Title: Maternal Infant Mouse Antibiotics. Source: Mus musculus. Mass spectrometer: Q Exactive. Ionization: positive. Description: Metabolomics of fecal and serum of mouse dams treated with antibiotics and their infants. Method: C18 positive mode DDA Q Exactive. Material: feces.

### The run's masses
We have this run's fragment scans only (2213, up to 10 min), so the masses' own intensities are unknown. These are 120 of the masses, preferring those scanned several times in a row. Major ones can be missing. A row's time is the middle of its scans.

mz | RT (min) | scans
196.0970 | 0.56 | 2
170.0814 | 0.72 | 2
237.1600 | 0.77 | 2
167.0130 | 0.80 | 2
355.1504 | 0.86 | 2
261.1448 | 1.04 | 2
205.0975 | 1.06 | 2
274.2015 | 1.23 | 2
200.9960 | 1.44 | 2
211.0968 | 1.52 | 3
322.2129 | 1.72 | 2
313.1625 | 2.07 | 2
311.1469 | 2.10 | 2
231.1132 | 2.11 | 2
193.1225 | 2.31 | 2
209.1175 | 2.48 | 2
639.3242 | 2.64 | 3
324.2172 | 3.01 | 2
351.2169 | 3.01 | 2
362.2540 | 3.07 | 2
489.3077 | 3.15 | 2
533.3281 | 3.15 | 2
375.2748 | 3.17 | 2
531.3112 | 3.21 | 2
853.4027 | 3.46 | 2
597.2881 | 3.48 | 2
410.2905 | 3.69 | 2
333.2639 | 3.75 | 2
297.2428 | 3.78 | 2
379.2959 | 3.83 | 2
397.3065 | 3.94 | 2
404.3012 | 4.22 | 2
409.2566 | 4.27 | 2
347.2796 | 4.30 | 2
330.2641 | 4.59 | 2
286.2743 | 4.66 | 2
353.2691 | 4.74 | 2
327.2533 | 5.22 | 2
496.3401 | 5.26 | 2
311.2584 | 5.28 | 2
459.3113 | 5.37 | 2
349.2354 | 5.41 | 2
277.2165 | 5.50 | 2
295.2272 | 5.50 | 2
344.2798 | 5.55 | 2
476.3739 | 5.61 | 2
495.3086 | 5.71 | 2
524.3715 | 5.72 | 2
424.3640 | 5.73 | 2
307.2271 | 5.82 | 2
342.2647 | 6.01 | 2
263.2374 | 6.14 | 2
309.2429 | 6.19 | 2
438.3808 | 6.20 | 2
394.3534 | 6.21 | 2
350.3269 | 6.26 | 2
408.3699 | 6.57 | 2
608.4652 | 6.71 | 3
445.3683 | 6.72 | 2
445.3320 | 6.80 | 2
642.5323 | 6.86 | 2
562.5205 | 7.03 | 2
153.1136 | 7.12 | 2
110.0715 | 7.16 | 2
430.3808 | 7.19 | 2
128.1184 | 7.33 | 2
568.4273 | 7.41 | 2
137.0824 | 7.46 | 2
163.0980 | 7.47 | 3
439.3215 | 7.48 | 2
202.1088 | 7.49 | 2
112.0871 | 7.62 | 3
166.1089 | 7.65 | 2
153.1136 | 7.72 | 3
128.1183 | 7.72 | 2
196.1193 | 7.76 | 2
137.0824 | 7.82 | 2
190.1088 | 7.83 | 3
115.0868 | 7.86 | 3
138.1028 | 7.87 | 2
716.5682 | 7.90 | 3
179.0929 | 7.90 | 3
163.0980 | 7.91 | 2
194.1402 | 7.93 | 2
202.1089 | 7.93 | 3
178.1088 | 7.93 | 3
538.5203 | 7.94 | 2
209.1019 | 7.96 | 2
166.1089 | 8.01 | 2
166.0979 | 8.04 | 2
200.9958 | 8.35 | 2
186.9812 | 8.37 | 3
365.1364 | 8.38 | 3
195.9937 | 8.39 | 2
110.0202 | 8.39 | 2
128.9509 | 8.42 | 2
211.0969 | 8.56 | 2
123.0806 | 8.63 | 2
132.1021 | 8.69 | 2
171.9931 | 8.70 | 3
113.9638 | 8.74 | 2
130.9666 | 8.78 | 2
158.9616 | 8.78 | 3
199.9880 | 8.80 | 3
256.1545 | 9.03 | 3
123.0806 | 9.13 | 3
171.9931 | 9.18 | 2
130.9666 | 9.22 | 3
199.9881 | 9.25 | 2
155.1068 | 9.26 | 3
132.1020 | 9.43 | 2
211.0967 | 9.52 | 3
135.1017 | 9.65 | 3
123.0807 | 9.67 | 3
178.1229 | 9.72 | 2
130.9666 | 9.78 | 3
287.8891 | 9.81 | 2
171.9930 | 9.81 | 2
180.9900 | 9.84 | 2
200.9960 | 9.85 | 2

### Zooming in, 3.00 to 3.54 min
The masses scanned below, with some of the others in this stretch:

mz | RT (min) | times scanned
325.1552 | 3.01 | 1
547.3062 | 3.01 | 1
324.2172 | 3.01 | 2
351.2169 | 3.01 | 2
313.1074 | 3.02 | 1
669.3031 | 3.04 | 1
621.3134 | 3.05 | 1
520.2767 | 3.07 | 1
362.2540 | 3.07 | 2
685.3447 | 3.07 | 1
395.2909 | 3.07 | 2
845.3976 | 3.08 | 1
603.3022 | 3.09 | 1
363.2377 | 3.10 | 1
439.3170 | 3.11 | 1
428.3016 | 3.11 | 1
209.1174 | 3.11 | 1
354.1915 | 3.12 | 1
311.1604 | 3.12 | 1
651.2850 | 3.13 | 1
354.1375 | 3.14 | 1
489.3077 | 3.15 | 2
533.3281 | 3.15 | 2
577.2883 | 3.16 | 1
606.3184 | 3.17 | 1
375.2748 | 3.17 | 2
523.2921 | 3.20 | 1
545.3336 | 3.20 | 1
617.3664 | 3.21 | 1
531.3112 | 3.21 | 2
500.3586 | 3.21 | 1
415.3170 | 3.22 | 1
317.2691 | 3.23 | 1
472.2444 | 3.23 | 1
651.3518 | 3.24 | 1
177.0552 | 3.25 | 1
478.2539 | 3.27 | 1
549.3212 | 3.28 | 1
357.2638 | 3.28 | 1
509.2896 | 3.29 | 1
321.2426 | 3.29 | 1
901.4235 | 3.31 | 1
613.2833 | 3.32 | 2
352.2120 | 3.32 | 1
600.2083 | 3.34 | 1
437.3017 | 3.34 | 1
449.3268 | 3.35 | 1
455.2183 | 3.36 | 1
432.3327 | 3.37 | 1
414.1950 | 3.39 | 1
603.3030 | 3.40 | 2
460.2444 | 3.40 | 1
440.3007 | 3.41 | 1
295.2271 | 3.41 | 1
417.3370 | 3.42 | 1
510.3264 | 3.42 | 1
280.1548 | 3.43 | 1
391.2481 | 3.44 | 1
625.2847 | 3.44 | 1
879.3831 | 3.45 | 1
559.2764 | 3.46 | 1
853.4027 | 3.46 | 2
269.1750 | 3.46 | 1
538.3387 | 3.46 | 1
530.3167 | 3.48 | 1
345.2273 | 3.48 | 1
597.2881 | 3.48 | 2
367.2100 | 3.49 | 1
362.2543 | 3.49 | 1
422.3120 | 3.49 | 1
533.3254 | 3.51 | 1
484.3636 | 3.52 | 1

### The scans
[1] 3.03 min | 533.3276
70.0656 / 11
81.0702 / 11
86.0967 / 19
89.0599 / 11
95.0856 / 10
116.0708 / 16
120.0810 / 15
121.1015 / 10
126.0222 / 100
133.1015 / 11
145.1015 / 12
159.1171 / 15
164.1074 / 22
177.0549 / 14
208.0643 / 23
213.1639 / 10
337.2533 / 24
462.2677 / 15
Best ion formula, uncertain: C26H49N2O7S+. (p = 0.55).
Peaks: 462.2677 C26H40NO4S+; 213.1639 C16H21+; 208.0643 C7H14NO4S+; 177.0549 C10H9O3+; 164.1074 C10H14NO+; 159.1171 C12H15+; 145.1015 C11H13+; 133.1015 C10H13+; 126.0222 C2H8NO3S+; 120.0810 C8H10N+; 116.0708 C5H10NO2+; 95.0856 C7H11+; 86.0967 C5H12N+; 81.0702 C6H9+; 70.0656 C4H8N+

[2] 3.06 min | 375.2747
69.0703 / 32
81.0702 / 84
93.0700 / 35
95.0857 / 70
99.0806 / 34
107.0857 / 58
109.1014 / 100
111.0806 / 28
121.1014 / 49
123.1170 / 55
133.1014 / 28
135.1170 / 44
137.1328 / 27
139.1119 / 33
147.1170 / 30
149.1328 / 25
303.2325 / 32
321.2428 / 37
C20H39O6+; most likely C20H38O6 as [M+H]+. No structure assigned. (p = 0.84).
Peaks: 321.2428 C20H33O3+; 303.2325 C20H31O2+; 149.1328 C11H17+; 147.1170 C11H15+; 139.1119 C9H15O+; 137.1328 C10H17+; 135.1170 C10H15+; 133.1014 C10H13+; 123.1170 C9H15+; 111.0806 C7H11O+; 109.1014 C8H13+; 107.0857 C8H11+; 99.0806 C6H11O+; 95.0857 C7H11+; 93.0700 C7H9+; 81.0702 C6H9+; 69.0703 C5H9+

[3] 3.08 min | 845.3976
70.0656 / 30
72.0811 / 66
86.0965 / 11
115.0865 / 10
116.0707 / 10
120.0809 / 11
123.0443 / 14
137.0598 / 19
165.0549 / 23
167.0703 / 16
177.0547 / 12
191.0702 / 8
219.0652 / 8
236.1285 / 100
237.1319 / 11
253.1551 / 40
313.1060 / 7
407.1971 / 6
Low-mass fragments fit 123.0443 C7H7O2+, 120.0809 C8H10N+, 116.0707 C5H10NO2+, 115.0865 C5H11N2O+, 86.0965 C5H12N+, 72.0811 C4H10N+, 70.0656 C4H8N+. Possible markers: 70.0656 (proline immonium).

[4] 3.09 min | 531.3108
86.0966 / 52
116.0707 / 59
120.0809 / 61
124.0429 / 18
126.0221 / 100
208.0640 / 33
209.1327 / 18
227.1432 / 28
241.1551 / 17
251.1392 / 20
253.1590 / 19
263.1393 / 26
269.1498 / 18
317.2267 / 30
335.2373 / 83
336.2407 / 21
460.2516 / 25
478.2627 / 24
C26H47N2O7S+; most likely C26H43NO7S as [M+NH4]+. No structure assigned. A better scan would help confirm this. (p = 0.90).
Peaks: 478.2627 C26H40NO5S+; 460.2516 C26H38NO4S+; 269.1498 C13H21N2O4+; 263.1393 C14H19N2O3+; 251.1392 C13H19N2O3+; 241.1551 C12H21N2O3+; 227.1432 C16H19O+; 208.0640 C7H14NO4S+; 126.0221 C2H8NO3S+; 124.0429 C3H10NO2S+; 120.0809 C8H10N+; 116.0707 C5H10NO2+; 86.0966 C5H12N+

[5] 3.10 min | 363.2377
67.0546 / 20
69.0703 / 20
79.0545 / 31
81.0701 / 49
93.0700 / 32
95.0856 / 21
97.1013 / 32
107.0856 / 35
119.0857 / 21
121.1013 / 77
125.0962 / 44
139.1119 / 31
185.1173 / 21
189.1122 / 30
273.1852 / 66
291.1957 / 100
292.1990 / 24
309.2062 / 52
C18H35O7+; most likely C18H34O7 as [M+H]+. No structure assigned. (p = 0.99).
Peaks: 309.2062 C18H29O4+; 291.1957 C18H27O3+; 273.1852 C18H25O2+; 189.1122 C9H17O4+; 185.1173 C10H17O3+; 139.1119 C9H15O+; 125.0962 C8H13O+; 119.0857 C9H11+; 107.0856 C8H11+; 97.1013 C7H13+; 95.0856 C7H11+; 93.0700 C7H9+; 81.0701 C6H9+; 79.0545 C6H7+; 69.0703 C5H9+; 67.0546 C5H7+

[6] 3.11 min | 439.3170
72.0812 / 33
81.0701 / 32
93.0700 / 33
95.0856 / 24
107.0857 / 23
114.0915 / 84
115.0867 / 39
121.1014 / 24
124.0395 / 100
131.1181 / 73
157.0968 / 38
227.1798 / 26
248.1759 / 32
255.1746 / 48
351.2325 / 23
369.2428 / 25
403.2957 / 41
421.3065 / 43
C24H43N2O5+; most likely C24H42N2O5 as [M+H]+. No structure assigned. A better scan would help confirm this. (p = 0.81).
Peaks: 421.3065 C24H41N2O4+; 403.2957 C24H39N2O3+; 227.1798 C17H23+; 157.0968 C7H13N2O2+; 131.1181 C6H15N2O+; 124.0395 C6H6NO2+; 115.0867 C5H11N2O+; 114.0915 C6H12NO+; 107.0857 C8H11+; 95.0856 C7H11+; 93.0700 C7H9+; 81.0701 C6H9+; 72.0812 C4H10N+

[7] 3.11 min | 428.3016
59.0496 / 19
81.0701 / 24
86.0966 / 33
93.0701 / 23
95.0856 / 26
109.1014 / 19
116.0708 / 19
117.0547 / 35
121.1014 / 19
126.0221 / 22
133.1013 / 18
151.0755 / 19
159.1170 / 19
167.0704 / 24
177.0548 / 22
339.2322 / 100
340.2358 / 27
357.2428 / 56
Best ion formula, uncertain: C23H42NO6+. A better scan would help confirm this. (p = 0.73).
Peaks: 357.2428 C23H33O3+; 339.2322 C23H31O2+; 177.0548 C10H9O3+; 167.0704 C9H11O3+; 159.1170 C12H15+; 151.0755 C9H11O2+; 133.1013 C10H13+; 117.0547 C5H9O3+; 116.0708 C5H10NO2+; 109.1014 C8H13+; 95.0856 C7H11+; 93.0701 C7H9+; 86.0966 C5H12N+; 81.0701 C6H9+; 59.0496 C3H7O+

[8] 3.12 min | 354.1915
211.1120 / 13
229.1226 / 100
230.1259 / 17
The ion is C18H28NO6+. (p = 0.98).
Peaks: 229.1226 C15H17O2+; 211.1120 C15H15O+

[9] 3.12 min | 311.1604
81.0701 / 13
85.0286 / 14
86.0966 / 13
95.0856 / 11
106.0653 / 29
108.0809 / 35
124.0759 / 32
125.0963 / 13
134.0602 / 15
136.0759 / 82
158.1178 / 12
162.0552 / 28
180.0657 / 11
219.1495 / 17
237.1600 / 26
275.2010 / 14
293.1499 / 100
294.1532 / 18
Best ion formula, uncertain: C15H23N2O5+. (p = 0.78).
Peaks: 293.1499 C15H21N2O4+; 237.1600 C13H21N2O2+; 219.1495 C13H19N2O+; 180.0657 C9H10NO3+; 162.0552 C9H8NO2+; 158.1178 C8H16NO2+; 136.0759 C8H10NO+; 134.0602 C8H8NO+; 125.0963 C8H13O+; 124.0759 C7H10NO+; 108.0809 C7H10N+; 106.0653 C7H8N+; 95.0856 C7H11+; 86.0966 C5H12N+; 85.0286 C4H5O2+; 81.0701 C6H9+

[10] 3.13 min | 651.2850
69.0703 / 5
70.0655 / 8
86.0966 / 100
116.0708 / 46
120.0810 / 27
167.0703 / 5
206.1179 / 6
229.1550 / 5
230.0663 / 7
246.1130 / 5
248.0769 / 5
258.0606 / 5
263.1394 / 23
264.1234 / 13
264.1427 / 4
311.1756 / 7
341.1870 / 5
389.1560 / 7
Low-mass fragments fit 120.0810 C8H10N+, 116.0708 C5H10NO2+, 86.0966 C5H12N+, 70.0655 C4H8N+. Possible markers: 120.0810 (phenylalanine immonium), 86.0966 (leucine or isoleucine immonium).

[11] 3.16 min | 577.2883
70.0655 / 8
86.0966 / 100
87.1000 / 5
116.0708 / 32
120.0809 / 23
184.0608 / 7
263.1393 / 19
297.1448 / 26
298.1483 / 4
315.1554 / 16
C28H41N4O9+; most likely C28H40N4O9 as [M+H]+. No structure assigned. (p = 0.99).
Possible structures for C28H40N4O9 [M+H]+ (probability): 17% CCC(C)C(NC(=O)C(NC(=O)CCC(=O)O)C(C)O)C(=O)NC(Cc1ccccc1)C(=O)N1CCCC1C(=O)O (in silico); 83% not listed
Peaks: 315.1554 C14H23N2O6+; 297.1448 C14H21N2O5+; 263.1393 C14H19N2O3+; 184.0608 C8H10NO4+; 120.0809 C8H10N+; 116.0708 C5H10NO2+; 86.0966 C5H12N+; 70.0655 C4H8N+

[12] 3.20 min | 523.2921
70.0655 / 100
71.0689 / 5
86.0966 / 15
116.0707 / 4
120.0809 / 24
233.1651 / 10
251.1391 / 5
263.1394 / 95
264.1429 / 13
C29H39N4O5+; most likely C29H38N4O5 as [M+H]+. No structure assigned. (p = 0.97).
Possible structures for C29H38N4O5 [M+H]+ (probability): 5% CCC(C)C(NC(=O)C(N)Cc1ccccc1)C(=O)N1CCCC1C(=O)NC(Cc1ccccc1)C(=O)O (in silico); 5% CC(C)CC(N)C(=O)NC(Cc1ccccc1)C(=O)N1CCCC1C(=O)NC(Cc1ccccc1)C(=O)O (in silico); 3% CC(C)CC(NC(=O)C(N)Cc1ccccc1)C(=O)N1CCCC1C(=O)NC(Cc1ccccc1)C(=O)O (in silico); 87% not listed
Peaks: 263.1394 C14H19N2O3+; 251.1391 C13H19N2O3+; 233.1651 C14H21N2O+; 120.0809 C8H10N+; 116.0707 C5H10NO2+; 86.0966 C5H12N+; 70.0655 C4H8N+

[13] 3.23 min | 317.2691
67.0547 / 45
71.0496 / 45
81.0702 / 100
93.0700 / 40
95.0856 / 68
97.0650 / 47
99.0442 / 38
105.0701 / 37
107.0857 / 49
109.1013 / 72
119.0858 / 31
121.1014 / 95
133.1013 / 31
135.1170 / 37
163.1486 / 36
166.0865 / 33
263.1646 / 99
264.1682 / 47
Low-mass fragments fit 109.1013 C8H13+, 107.0857 C8H11+, 105.0701 C8H9+, 99.0442 C5H7O2+, 97.0650 C6H9O+, 95.0856 C7H11+, 93.0700 C7H9+, 81.0702 C6H9+, 71.0496 C4H7O+, 67.0547 C5H7+.

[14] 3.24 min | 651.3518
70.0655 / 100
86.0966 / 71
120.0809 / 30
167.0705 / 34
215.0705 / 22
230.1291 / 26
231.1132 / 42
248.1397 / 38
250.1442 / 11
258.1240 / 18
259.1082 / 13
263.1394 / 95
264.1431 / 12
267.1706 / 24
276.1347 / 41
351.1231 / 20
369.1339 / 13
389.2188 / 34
C34H47N6O7+; most likely C34H46N6O7 as [M+H]+. No structure assigned. (p = 0.99).
Peaks: 389.2188 C20H29N4O4+; 369.1339 C21H21O6+; 351.1231 C21H19O5+; 276.1347 C14H18N3O3+; 267.1706 C14H23N2O3+; 263.1394 C14H19N2O3+; 259.1082 C14H15N2O3+; 258.1240 C14H16N3O2+; 248.1397 C13H18N3O2+; 231.1132 C13H15N2O2+; 230.1291 C13H16N3O+; 215.0705 C13H11O3+; 167.0705 C9H11O3+; 120.0809 C8H10N+; 86.0966 C5H12N+; 70.0655 C4H8N+

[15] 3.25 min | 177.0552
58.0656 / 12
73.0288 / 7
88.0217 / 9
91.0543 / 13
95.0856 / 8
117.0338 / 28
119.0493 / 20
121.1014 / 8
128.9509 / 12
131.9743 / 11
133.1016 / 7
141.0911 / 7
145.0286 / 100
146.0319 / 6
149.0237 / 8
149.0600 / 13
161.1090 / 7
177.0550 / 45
The ion is C10H9O3+. Possibly formed in the source. (p = 0.96).
Peaks: 177.0550 precursor; 149.0600 C9H9O2+; 149.0237 C8H5O3+; 145.0286 C9H5O2+; 119.0493 C8H7O+; 117.0338 C8H5O+; 91.0543 C7H7+; 73.0288 C3H5O2+

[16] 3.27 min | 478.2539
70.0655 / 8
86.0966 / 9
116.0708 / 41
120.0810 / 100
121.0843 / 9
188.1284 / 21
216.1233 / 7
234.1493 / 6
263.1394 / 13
C24H36N3O7+; most likely C24H35N3O7 as [M+H]+. No structure assigned. (p = 0.96).
Peaks: 263.1394 C14H19N2O3+; 234.1493 C14H20NO2+; 216.1233 C10H18NO4+; 188.1284 C9H18NO3+; 120.0810 C8H10N+; 116.0708 C5H10NO2+; 86.0966 C5H12N+; 70.0655 C4H8N+

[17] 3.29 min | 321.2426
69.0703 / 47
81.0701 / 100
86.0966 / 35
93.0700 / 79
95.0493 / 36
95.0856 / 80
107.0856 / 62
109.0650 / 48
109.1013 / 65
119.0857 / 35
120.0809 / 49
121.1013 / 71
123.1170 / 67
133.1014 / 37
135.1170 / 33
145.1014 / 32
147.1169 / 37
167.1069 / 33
Low-mass fragments fit 167.1069 C10H15O2+, 147.1169 C11H15+, 145.1014 C11H13+, 135.1170 C10H15+, 133.1014 C10H13+, 123.1170 C9H15+, 120.0809 C8H10N+, 119.0857 C9H11+, 109.1013 C8H13+, 109.0650 C7H9O+, 107.0856 C8H11+, 95.0856 C7H11+, 95.0493 C6H7O+, 93.0700 C7H9+, 86.0966 C5H12N+, 81.0701 C6H9+, 69.0703 C5H9+. Possible markers: 120.0809 (phenylalanine immonium), 86.0966 (leucine or isoleucine immonium).

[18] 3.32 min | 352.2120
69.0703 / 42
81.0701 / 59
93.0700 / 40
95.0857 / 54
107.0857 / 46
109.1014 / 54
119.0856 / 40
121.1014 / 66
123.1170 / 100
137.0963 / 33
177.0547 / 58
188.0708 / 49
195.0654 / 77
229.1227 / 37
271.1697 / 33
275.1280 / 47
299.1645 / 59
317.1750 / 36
The ion is C19H30NO5+. (p = 1.00).
Peaks: 317.1750 C19H25O4+; 299.1645 C19H23O3+; 275.1280 C16H19O4+; 271.1697 C18H23O2+; 195.0654 C10H11O4+; 188.0708 C11H10NO2+; 177.0547 C10H9O3+; 137.0963 C9H13O+; 123.1170 C9H15+; 119.0856 C9H11+; 109.1014 C8H13+; 107.0857 C8H11+; 95.0857 C7H11+; 93.0700 C7H9+; 81.0701 C6H9+; 69.0703 C5H9+

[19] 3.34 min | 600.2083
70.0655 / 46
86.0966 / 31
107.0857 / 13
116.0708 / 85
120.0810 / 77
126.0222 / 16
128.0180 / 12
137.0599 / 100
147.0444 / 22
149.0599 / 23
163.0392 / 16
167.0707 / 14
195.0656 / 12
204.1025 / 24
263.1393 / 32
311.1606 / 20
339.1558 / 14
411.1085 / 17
The ion is C30H34NO12+. A better scan would help confirm this. (p = 0.95).
Peaks: 411.1085 C22H19O8+; 204.1025 C12H14NO2+; 195.0656 C10H11O4+; 167.0707 C9H11O3+; 163.0392 C9H7O3+; 149.0599 C9H9O2+; 147.0444 C9H7O2+; 137.0599 C8H9O2+; 107.0857 C8H11+

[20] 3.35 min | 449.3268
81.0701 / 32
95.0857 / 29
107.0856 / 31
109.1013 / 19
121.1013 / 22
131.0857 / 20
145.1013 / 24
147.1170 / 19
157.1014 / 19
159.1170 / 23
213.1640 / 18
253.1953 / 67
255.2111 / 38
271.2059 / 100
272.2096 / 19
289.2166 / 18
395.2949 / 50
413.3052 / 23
The ion is C27H45O5+. (p = 1.00). Likely class: Steroids and steroid derivatives.
Possible structures (probability): 17% CC(CCC(O)C(C)C1C(O)CC2C3C(O)CC4CC(O)CCC4(C)C3CCC21C)C(=O)O as [M+H-H2O]+; 9% CC(CCC(O)C(C)C1CCC2C3C(O)CC4CC(O)CCC4(C)C3CC(O)C12C)C(=O)O as [M+H-H2O]+; 3% CC1CCC(C(C)C2CCC3C4C(O)CC5CC(O)CCC5(C)C4CC(O)C23C)OC1=O as [M+H]+; 3% CC(CCC(O)C(C)C(=O)O)C1C(O)CC2C3C(O)CC4CC(O)CCC4(C)C3CCC21C as [M+H-H2O]+; 68% not listed
Peaks: 413.3052 C27H41O3+; 395.2949 C27H39O2+; 289.2166 C19H29O2+; 271.2059 C19H27O+; 255.2111 C19H27+; 213.1640 C16H21+; 159.1170 C12H15+; 157.1014 C12H13+; 147.1170 C11H15+; 145.1013 C11H13+; 131.0857 C10H11+; 109.1013 C8H13+; 107.0856 C8H11+; 95.0857 C7H11+; 81.0701 C6H9+

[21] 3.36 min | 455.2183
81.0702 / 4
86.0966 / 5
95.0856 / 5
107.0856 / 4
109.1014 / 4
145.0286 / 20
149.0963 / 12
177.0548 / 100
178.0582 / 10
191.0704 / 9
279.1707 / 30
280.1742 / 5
C25H31N2O6+; most likely C25H30N2O6 as [M+H]+. No structure assigned. (p = 0.97).
Peaks: 279.1707 C15H23N2O3+; 191.0704 C11H11O3+; 177.0548 C10H9O3+; 149.0963 C10H13O+; 145.0286 C9H5O2+; 109.1014 C8H13+; 107.0856 C8H11+; 95.0856 C7H11+; 86.0966 C5H12N+; 81.0702 C6H9+

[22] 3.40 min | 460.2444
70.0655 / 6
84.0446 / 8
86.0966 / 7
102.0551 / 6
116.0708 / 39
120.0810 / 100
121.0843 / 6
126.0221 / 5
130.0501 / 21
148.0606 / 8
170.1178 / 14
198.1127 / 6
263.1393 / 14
C24H34N3O6+; most likely C24H33N3O6 as [M+H]+. No structure assigned. (p = 0.95).
Peaks: 263.1393 C14H19N2O3+; 198.1127 C10H16NO3+; 170.1178 C9H16NO2+; 148.0606 C5H10NO4+; 130.0501 C5H8NO3+; 120.0810 C8H10N+; 116.0708 C5H10NO2+; 102.0551 C4H8NO2+; 86.0966 C5H12N+; 84.0446 C4H6NO+; 70.0655 C4H8N+

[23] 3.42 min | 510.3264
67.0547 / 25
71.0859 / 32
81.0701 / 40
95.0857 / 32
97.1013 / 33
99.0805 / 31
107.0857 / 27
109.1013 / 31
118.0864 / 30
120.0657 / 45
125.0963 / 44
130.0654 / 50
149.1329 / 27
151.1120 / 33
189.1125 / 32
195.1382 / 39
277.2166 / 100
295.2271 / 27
The ion is C24H48NO10+. (p = 0.90).
Peaks: 277.2166 C18H29O2+; 195.1382 C12H19O2+; 189.1125 C9H17O4+; 151.1120 C10H15O+; 149.1329 C11H17+; 125.0963 C8H13O+; 109.1013 C8H13+; 107.0857 C8H11+; 99.0805 C6H11O+; 97.1013 C7H13+; 95.0857 C7H11+; 81.0701 C6H9+; 71.0859 C5H11+; 67.0547 C5H7+

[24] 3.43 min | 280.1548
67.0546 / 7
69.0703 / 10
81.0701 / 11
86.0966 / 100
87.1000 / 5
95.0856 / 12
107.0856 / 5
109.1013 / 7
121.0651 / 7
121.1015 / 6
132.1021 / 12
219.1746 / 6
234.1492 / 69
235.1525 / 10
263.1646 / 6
The ion is C15H22NO4+. (p = 1.00).
Peaks: 234.1492 C14H20NO2+; 132.1021 C6H14NO2+; 121.0651 C8H9O+; 109.1013 C8H13+; 107.0856 C8H11+; 95.0856 C7H11+; 86.0966 C5H12N+; 81.0701 C6H9+; 69.0703 C5H9+; 67.0546 C5H7+

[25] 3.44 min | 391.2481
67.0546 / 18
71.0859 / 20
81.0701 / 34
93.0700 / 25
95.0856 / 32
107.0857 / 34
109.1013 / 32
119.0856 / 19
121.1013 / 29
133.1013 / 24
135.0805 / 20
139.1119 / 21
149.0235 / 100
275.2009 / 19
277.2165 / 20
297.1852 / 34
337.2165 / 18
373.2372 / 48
The ion is best explained as C23H35O5+.
Peaks: 373.2372 C23H33O4+; 337.2165 C23H29O2+; 297.1852 C20H25O2+; 277.2165 C18H29O2+; 275.2009 C18H27O2+; 149.0235 C8H5O3+; 139.1119 C9H15O+; 135.0805 C9H11O+; 133.1013 C10H13+; 119.0856 C9H11+; 109.1013 C8H13+; 107.0857 C8H11+; 95.0856 C7H11+; 93.0700 C7H9+; 81.0701 C6H9+; 71.0859 C5H11+; 67.0546 C5H7+

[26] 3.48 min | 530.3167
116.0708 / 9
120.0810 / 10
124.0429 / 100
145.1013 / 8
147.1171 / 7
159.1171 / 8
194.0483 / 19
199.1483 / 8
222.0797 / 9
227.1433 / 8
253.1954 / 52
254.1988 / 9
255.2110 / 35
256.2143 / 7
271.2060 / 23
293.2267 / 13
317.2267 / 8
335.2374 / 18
C27H48NO7S+; most likely C27H47NO7S as [M+H]+. No structure assigned. (p = 0.92).
Peaks: 335.2374 C24H31O+; 317.2267 C24H29+; 271.2060 C19H27O+; 255.2110 C19H27+; 253.1954 C19H25+; 227.1433 C16H19O+; 222.0797 C8H16NO4S+; 199.1483 C15H19+; 194.0483 C6H12NO4S+; 159.1171 C12H15+; 147.1171 C11H15+; 145.1013 C11H13+; 124.0429 C3H10NO2S+; 120.0810 C8H10N+; 116.0708 C5H10NO2+

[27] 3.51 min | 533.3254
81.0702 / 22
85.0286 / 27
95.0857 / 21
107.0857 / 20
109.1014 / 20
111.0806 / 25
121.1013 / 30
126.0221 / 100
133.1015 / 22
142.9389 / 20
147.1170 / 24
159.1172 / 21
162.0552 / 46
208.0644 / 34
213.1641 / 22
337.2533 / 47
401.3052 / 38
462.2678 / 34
Level 3: C26H45NO7S | [M+NH4]+ | Taurocholic acid or isomer | CC(CCC(O)=NCCS(=O)(=O)O)C1CCC2C3C(O)CC4CC(O)CCC4(C)C3CC(O)C12C Alternative with the same formula: (((3a,7a,22S)-3,7,22-trihydroxy-24-oxocholan-24-yl)amino)ethanesulfonic acid (CC(CC(O)C(=O)NCCS(=O)(=O)O)C1CCC2C3C(O)CC4CC(O)CCC4(C)C3CCC12C).
Peaks: 462.2678 C26H40NO4S+; 213.1641 C16H21+; 208.0644 C7H14NO4S+; 159.1172 C12H15+; 147.1170 C11H15+; 133.1015 C10H13+; 126.0221 C2H8NO3S+; 109.1014 C8H13+; 107.0857 C8H11+; 95.0857 C7H11+; 81.0702 C6H9+

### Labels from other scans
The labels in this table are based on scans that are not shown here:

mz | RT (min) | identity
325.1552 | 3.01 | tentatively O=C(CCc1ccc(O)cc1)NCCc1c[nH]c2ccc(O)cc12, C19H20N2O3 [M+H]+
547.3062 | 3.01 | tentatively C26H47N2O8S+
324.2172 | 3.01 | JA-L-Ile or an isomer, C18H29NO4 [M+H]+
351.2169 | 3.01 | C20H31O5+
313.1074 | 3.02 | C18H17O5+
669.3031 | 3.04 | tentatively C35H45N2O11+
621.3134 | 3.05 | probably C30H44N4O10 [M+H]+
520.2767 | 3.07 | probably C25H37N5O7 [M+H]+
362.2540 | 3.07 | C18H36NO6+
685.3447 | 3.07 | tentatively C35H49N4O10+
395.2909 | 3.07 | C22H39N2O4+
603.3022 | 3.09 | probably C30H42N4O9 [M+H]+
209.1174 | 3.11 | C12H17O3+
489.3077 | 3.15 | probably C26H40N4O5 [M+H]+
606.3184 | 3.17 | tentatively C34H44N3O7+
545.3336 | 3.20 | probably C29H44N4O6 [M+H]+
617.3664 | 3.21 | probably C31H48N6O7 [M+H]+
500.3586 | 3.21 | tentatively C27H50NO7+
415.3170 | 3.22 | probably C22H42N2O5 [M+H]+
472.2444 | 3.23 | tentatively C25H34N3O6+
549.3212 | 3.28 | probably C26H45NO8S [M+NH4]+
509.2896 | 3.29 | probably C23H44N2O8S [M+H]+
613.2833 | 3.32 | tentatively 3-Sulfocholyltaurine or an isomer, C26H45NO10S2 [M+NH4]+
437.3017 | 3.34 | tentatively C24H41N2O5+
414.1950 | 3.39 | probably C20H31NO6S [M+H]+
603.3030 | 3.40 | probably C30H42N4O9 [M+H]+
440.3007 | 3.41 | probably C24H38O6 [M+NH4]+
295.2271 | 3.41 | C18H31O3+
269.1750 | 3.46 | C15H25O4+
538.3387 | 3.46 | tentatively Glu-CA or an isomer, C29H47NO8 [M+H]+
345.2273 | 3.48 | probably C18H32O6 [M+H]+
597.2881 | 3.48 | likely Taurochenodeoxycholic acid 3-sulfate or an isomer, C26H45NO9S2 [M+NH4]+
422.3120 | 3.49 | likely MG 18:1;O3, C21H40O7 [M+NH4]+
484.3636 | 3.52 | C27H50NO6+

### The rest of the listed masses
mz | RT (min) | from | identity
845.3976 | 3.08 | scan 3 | not assigned
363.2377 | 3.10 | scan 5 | probably C18H34O7 [M+H]+
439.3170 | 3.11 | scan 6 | probably C24H42N2O5 [M+H]+
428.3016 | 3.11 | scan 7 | tentatively C23H42NO6+
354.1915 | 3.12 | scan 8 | C18H28NO6+
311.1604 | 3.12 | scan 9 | tentatively C15H23N2O5+
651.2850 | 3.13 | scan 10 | not assigned
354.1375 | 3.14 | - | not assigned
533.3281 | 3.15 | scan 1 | tentatively C26H49N2O7S+
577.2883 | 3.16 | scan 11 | probably C28H40N4O9 [M+H]+
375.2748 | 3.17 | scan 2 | probably C20H38O6 [M+H]+
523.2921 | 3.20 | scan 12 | probably C29H38N4O5 [M+H]+
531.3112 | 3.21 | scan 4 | probably C26H43NO7S [M+NH4]+
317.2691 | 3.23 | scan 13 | not assigned
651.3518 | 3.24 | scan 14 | probably C34H46N6O7 [M+H]+
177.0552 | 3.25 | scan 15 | C10H9O3+
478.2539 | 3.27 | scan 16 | probably C24H35N3O7 [M+H]+
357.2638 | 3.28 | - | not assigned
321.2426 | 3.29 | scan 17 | not assigned
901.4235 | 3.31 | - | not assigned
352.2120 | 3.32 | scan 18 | C19H30NO5+
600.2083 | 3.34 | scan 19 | probably C30H34NO12+
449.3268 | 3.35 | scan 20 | C27H45O5+
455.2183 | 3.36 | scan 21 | probably C25H30N2O6 [M+H]+
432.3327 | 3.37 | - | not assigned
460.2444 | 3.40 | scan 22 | probably C24H33N3O6 [M+H]+
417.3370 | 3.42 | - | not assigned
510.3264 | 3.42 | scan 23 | C24H48NO10+
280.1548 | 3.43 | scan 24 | C15H22NO4+
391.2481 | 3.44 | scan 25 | C23H35O5+
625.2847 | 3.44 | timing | probably [M+Na]+ of the molecule that gives 603.3030 (C30H42N4O9)
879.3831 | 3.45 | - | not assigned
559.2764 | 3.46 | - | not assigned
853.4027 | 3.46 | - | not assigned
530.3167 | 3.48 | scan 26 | probably C27H47NO7S [M+H]+
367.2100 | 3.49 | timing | probably [M+Na]+ of the molecule that gives 345.2273 (C18H32O6)
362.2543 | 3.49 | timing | probably [M+NH4]+ of the molecule that gives 345.2273 (C18H32O6)
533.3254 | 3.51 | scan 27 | tentatively Taurocholic acid or an isomer, C26H45NO7S [M+NH4]+

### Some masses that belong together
- At 3.40 min, 2 masses probably come from one molecule, C30H42N4O9: 603.3030 [M+H]+ and 625.2847 [M+Na]+.
- At 3.48 min, 3 masses probably come from one molecule, C18H32O6: 345.2273 [M+H]+, 367.2100 [M+Na]+ and 362.2543 [M+NH4]+.